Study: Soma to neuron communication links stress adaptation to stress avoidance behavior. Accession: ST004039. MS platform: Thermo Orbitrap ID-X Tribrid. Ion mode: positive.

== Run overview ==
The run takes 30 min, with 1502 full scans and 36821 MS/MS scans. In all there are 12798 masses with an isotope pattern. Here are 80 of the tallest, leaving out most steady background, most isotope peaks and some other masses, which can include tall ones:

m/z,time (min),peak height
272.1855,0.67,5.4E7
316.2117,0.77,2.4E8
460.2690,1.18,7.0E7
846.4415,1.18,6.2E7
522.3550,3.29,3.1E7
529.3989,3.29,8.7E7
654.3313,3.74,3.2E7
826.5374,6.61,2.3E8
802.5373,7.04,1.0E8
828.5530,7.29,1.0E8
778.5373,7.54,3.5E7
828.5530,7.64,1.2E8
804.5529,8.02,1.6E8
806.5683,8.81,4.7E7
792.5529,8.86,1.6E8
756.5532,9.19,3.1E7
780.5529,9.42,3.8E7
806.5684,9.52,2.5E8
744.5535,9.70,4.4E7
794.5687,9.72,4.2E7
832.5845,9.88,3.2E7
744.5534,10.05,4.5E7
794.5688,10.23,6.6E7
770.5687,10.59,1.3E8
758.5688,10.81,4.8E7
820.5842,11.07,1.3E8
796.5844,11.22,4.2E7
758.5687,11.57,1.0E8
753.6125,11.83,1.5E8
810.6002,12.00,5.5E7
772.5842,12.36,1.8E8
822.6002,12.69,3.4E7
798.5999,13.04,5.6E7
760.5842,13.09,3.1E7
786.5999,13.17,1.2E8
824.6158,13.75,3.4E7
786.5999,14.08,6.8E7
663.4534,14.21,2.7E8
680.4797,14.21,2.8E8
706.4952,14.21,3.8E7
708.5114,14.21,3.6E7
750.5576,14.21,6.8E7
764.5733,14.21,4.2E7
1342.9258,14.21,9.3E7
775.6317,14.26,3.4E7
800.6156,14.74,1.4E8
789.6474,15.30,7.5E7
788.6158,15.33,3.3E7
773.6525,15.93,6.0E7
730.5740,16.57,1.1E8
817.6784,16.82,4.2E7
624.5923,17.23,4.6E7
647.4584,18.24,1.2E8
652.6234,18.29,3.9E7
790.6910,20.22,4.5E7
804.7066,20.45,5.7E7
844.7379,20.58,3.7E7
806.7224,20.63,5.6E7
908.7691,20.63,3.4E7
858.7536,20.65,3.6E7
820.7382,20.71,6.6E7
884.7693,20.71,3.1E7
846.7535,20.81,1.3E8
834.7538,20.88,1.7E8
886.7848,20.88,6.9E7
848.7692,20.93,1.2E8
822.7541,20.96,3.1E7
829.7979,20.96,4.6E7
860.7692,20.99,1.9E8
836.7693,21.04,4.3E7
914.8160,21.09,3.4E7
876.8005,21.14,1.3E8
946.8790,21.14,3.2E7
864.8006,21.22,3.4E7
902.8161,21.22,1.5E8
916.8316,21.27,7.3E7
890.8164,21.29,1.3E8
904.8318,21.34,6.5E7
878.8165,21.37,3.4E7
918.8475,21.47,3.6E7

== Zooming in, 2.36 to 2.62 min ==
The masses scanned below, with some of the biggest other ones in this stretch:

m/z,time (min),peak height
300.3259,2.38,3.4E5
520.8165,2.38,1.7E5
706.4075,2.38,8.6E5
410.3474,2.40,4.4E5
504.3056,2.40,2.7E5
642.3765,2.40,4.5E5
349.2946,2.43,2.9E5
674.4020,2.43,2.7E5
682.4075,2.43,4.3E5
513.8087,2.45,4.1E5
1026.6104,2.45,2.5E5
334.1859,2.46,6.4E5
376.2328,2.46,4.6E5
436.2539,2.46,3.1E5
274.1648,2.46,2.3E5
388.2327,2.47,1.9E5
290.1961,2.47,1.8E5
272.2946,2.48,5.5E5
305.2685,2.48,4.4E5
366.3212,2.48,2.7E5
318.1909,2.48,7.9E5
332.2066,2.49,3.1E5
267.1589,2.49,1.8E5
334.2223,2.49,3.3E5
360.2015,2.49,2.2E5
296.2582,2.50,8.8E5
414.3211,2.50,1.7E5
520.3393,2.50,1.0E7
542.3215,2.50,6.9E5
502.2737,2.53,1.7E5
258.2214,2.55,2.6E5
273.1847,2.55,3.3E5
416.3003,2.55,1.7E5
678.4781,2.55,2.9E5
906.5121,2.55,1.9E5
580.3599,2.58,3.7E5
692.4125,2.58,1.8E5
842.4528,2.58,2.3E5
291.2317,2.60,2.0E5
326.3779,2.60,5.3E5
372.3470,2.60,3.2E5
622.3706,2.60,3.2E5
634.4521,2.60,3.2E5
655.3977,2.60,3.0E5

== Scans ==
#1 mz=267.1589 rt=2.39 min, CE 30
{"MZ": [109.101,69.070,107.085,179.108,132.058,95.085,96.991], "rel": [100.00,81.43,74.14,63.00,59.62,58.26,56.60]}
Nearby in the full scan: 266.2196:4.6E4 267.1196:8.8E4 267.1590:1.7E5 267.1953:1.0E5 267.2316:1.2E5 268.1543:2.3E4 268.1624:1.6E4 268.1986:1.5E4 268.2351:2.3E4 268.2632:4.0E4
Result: Ion formula C15H23O4+; adduct and structure open. Estimated probability 0.96.
Peaks: 109.101 = C8H13+; 107.085 = C8H11+; 96.991 = C4HO3+; 95.085 = C7H11+; 69.070 = C5H9+

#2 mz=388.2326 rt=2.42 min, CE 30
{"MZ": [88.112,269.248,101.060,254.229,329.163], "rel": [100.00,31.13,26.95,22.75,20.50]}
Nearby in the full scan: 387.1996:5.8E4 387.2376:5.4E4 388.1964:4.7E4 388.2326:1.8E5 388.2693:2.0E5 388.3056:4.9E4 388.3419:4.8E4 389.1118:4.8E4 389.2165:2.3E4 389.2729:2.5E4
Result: Best ion formula, uncertain: C19H34NO7+. Another ion of the same compound would help confirm this. Estimated probability 0.78. The spectrum may be mixed.
Peaks: 269.248 = C17H33O2+; 101.060 = C5H9O2+; 88.112 = C5H14N+

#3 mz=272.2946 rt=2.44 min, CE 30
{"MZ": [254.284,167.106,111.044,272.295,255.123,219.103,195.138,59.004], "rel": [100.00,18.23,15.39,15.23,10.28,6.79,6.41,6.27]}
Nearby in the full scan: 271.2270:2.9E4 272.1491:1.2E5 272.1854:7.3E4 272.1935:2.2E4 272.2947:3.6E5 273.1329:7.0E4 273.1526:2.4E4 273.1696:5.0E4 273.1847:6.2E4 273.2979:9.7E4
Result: C17H38NO+; most likely C17H37NO as [M+H]+. No structure assigned. Estimated probability 0.96.
Peaks: 272.295 = precursor; 254.284 = C17H36N+ (loss of H2O)

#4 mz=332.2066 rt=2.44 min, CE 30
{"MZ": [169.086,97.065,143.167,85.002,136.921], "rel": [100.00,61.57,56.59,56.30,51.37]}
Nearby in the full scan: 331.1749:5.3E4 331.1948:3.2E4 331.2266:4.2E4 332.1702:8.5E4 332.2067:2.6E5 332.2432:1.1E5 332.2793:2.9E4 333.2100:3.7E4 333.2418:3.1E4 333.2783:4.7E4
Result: Best ion formula, uncertain: C16H30NO6+. A better scan would help confirm this. Estimated probability 0.78. The spectrum may be mixed.
Peaks: 169.086 = C9H13O3+; 97.065 = C6H9O+

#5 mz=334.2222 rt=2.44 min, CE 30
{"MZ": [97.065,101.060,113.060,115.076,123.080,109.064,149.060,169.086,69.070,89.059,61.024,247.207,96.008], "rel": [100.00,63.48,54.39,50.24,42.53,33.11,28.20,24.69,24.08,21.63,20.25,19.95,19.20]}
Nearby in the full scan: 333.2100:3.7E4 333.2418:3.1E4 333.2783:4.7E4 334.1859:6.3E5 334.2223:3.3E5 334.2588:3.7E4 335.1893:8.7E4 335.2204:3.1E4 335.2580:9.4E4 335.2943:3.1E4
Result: C16H32NO6+; most likely C16H28O6 as [M+NH4]+. No structure assigned. Estimated probability 0.72. The spectrum may be mixed.
Peaks: 169.086 = C9H13O3+; 149.060 = C9H9O2+; 123.080 = C8H11O+; 115.076 = C6H11O2+; 113.060 = C6H9O2+; 109.064 = C7H9O+; 101.060 = C5H9O2+; 97.065 = C6H9O+; 89.059 = C4H9O2+; 69.070 = C5H9+

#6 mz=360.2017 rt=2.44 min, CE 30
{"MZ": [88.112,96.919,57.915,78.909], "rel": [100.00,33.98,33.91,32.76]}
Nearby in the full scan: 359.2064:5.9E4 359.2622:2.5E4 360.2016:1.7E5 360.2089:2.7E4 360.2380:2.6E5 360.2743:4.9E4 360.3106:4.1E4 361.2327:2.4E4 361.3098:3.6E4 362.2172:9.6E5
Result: Best ion formula, uncertain: C17H30NO7+. A better scan would help confirm this. Much of the strong signal is not assigned to this ion. The spectrum may be mixed.

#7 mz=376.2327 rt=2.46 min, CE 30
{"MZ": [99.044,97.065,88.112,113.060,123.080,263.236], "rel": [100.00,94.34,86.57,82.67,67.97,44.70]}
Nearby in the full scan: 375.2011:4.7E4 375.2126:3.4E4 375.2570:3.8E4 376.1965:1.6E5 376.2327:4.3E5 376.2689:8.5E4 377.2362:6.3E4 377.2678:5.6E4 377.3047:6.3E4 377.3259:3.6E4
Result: Best ion formula, uncertain: C18H34NO7+. Estimated probability 0.67.
Peaks: 123.080 = C8H11O+; 113.060 = C6H9O2+; 99.044 = C5H7O2+; 97.065 = C6H9O+; 88.112 = C5H14N+

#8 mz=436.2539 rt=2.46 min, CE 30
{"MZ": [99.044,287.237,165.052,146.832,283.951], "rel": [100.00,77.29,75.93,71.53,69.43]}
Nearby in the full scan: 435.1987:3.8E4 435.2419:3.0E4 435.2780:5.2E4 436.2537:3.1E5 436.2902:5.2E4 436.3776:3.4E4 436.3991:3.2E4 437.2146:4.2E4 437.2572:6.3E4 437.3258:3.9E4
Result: Best ion formula, uncertain: C20H38NO9+. Another ion of the same compound would help confirm this. Much of the strong signal is not assigned to this ion.

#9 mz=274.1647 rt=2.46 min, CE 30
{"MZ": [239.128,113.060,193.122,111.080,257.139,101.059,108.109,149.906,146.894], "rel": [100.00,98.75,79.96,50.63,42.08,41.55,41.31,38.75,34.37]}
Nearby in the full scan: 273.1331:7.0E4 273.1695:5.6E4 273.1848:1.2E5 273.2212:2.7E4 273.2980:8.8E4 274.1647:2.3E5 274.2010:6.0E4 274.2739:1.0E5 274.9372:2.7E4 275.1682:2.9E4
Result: C13H24NO5+; most likely C13H20O5 as [M+NH4]+. No structure assigned. Estimated probability 0.89. The spectrum may be mixed.
Peaks: 257.139 = C13H21O5+ (loss of NH3); 193.122 = C12H17O2+; 113.060 = C6H9O2+; 111.080 = C7H11O+; 101.059 = C5H9O2+

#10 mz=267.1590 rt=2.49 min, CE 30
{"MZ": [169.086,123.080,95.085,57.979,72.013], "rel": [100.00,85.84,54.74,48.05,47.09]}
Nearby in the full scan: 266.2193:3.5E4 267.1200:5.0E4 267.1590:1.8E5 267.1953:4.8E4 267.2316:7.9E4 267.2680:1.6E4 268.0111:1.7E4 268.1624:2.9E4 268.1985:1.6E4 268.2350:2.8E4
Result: Ion formula C15H23O4+; adduct and structure open. Estimated probability 0.98.
Peaks: 169.086 = C9H13O3+ (loss of C6H10O); 123.080 = C8H11O+; 95.085 = C7H11+
Chance of each structure for C15H22O4 [M+H]+: CCC(C)(C)C(=O)OC1C2CC3C1OC(=O)C3(C)C2, p=26%; Trichodermarin A, CC1=CC23OC4CC(O)C(C)(C4(CO)O2)C3(C)CC1, p=8%; other, p=66%

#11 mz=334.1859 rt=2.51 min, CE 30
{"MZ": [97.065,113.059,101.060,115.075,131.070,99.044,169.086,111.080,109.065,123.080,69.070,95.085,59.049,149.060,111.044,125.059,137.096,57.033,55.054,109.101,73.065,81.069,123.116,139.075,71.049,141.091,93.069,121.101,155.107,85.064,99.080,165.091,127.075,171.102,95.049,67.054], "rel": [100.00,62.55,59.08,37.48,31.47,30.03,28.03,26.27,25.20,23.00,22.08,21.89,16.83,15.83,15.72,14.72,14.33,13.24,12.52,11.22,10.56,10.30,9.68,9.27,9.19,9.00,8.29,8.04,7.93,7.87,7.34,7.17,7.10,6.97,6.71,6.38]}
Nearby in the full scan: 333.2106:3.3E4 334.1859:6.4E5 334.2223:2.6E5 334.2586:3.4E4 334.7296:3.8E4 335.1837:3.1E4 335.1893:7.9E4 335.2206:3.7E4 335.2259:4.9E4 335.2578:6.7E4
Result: Ion formula C15H28NO7+; adduct and structure open. Estimated probability 0.98.
Peaks: 171.102 = C9H15O3+; 169.086 = C9H13O3+; 165.091 = C10H13O2+; 155.107 = C9H15O2+; 149.060 = C9H9O2+; 141.091 = C8H13O2+; 139.075 = C8H11O2+; 137.096 = C9H13O+; 131.070 = C6H11O3+; 127.075 = C7H11O2+; 125.059 = C7H9O2+; 123.116 = C9H15+; 123.080 = C8H11O+; 121.101 = C9H13+; 115.075 = C6H11O2+; 113.059 = C6H9O2+; 111.080 = C7H11O+; 111.044 = C6H7O2+; 109.101 = C8H13+; 109.065 = C7H9O+; 101.060 = C5H9O2+; 99.080 = C6H11O+; 99.044 = C5H7O2+; 97.065 = C6H9O+; 95.085 = C7H11+; 95.049 = C6H7O+; 93.069 = C7H9+; 85.064 = C5H9O+; 81.069 = C6H9+; 73.065 = C4H9O+; 71.049 = C4H7O+; 69.070 = C5H9+; 67.054 = C5H7+; 59.049 = C3H7O+; 57.033 = C3H5O+; 55.054 = C4H7+

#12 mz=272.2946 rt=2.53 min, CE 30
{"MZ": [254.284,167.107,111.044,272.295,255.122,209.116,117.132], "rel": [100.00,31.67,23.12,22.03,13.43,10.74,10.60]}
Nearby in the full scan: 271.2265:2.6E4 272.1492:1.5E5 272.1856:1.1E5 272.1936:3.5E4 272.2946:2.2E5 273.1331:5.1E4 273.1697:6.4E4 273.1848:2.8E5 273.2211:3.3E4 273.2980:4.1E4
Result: C17H38NO+; most likely C17H37NO as [M+H]+. No structure assigned. Estimated probability 0.97.
Peaks: 272.295 = precursor; 254.284 = C17H36N+ (loss of H2O)

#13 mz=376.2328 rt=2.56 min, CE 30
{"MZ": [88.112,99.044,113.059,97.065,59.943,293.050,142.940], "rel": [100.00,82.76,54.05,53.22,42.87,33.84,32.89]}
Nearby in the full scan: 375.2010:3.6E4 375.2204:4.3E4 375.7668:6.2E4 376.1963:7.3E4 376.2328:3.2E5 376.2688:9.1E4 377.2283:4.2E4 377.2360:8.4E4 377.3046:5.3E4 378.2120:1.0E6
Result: Best ion formula, uncertain: C18H34NO7+. Estimated probability 0.67.
Peaks: 113.059 = C6H9O2+; 99.044 = C5H7O2+; 97.065 = C6H9O+; 88.112 = C5H14N+

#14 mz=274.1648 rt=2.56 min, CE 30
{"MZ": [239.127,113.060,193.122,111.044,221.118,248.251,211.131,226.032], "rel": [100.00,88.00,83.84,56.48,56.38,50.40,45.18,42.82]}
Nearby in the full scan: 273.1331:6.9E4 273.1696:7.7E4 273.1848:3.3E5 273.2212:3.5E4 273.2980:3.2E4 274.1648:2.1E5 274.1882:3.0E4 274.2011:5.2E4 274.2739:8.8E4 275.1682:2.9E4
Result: C13H24NO5+; most likely C13H20O5 as [M+NH4]+. No structure assigned. Estimated probability 0.97.
Peaks: 239.127 = C13H19O4+ (loss of H2O + NH3); 211.131 = C12H19O3+ (loss of CH5NO2); 193.122 = C12H17O2+; 113.060 = C6H9O2+; 111.044 = C6H7O2+

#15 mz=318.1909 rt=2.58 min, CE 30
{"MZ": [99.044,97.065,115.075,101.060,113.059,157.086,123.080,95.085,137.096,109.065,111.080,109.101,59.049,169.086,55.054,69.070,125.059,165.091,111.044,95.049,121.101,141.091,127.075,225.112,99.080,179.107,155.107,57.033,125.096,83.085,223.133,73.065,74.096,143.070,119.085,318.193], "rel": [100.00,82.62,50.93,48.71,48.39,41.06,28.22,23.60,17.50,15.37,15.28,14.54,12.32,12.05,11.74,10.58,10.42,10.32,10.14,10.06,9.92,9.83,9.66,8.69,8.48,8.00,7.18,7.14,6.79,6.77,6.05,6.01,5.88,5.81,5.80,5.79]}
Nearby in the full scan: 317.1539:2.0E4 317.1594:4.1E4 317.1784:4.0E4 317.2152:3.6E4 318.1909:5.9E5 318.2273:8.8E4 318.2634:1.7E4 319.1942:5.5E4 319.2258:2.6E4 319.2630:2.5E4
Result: Ion formula C15H28NO6+; adduct and structure open. Estimated probability 0.98.
Peaks: 318.193 = precursor; 225.112 = C12H17O4+; 223.133 = C13H19O3+; 169.086 = C9H13O3+; 165.091 = C10H13O2+; 157.086 = C8H13O3+; 155.107 = C9H15O2+; 143.070 = C7H11O3+; 141.091 = C8H13O2+; 137.096 = C9H13O+; 127.075 = C7H11O2+; 125.096 = C8H13O+; 125.059 = C7H9O2+; 123.080 = C8H11O+; 121.101 = C9H13+; 119.085 = C9H11+; 115.075 = C6H11O2+; 113.059 = C6H9O2+; 111.080 = C7H11O+; 111.044 = C6H7O2+; 109.101 = C8H13+; 109.065 = C7H9O+; 101.060 = C5H9O2+; 99.080 = C6H11O+; 99.044 = C5H7O2+; 97.065 = C6H9O+; 95.085 = C7H11+; 95.049 = C6H7O+; 83.085 = C6H11+; 73.065 = C4H9O+; 69.070 = C5H9+; 59.049 = C3H7O+; 57.033 = C3H5O+; 55.054 = C4H7+

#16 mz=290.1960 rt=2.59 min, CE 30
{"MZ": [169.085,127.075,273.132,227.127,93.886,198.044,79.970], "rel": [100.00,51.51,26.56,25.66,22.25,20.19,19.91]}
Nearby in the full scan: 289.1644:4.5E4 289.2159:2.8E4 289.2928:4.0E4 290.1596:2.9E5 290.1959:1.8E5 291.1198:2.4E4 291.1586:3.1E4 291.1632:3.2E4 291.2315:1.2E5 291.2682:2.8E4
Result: Best ion formula, uncertain: C14H28NO5+. A better scan would help confirm this. Much of the strong signal is not assigned to this ion. The spectrum may be mixed.

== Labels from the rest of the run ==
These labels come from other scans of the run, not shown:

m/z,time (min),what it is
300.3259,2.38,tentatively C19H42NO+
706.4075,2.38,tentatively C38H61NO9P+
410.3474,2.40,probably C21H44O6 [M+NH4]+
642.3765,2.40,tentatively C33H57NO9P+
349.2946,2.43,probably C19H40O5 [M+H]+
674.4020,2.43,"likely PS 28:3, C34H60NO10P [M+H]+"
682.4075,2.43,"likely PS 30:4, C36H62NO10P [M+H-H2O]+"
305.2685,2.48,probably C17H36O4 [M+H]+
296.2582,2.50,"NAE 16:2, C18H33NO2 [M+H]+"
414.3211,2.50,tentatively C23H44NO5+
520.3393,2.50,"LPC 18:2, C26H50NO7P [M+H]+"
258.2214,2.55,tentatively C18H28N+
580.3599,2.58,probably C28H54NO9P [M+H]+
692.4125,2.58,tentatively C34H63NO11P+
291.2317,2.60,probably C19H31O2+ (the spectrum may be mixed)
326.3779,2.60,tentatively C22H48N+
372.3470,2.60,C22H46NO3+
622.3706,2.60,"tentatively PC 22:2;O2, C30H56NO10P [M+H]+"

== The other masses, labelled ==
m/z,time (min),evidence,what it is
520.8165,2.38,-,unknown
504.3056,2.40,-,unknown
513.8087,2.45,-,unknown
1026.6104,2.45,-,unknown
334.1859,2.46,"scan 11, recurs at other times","C15H28NO7+ (perhaps background, or a peak's tail)"
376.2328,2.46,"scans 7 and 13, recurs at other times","tentatively C18H34NO7+ (perhaps background, or a peak's tail)"
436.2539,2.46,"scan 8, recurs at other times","tentatively C20H38NO9+ (the spectrum may be mixed) (perhaps background, or a peak's tail)"
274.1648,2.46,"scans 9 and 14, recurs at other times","probably C13H20O5 [M+NH4]+ (the spectrum may be mixed) (perhaps background, or a peak's tail)"
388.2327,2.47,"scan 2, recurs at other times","tentatively C19H34NO7+ (the spectrum may be mixed) (perhaps background, or a peak's tail)"
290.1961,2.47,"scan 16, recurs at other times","tentatively C14H28NO5+ (the spectrum may be mixed) (perhaps background, or a peak's tail)"
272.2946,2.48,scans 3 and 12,probably C17H37NO [M+H]+
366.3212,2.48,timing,probably [M+NH4]+ of the molecule that gives 349.2946 (C19H40O5)
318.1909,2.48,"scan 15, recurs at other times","C15H28NO6+ (perhaps background, or a peak's tail)"
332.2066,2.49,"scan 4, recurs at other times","tentatively C16H30NO6+ (the spectrum may be mixed) (perhaps background, or a peak's tail)"
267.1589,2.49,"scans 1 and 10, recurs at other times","C15H23O4+ (perhaps background, or a peak's tail)"
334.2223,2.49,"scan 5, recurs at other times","probably C16H28O6 [M+NH4]+ (the spectrum may be mixed) (perhaps background, or a peak's tail)"
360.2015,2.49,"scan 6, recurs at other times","tentatively C17H30NO7+ (the spectrum may be mixed) (perhaps background, or a peak's tail)"
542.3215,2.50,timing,probably [M+Na]+ of the molecule that gives 520.3393 (LPC 18:2)
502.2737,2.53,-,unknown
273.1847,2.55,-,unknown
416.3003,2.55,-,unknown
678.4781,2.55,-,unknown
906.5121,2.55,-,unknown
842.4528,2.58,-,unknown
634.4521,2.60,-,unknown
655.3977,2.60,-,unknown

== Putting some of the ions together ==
- At 2.43 min, 2 masses probably come from one molecule, C19H40O5: 349.2946 [M+H]+ and 366.3212 [M+NH4]+.
- At 2.50 min, 2 masses probably come from one molecule, LPC 18:2 (C26H50NO7P): 520.3393 [M+H]+ and 542.3215 [M+Na]+.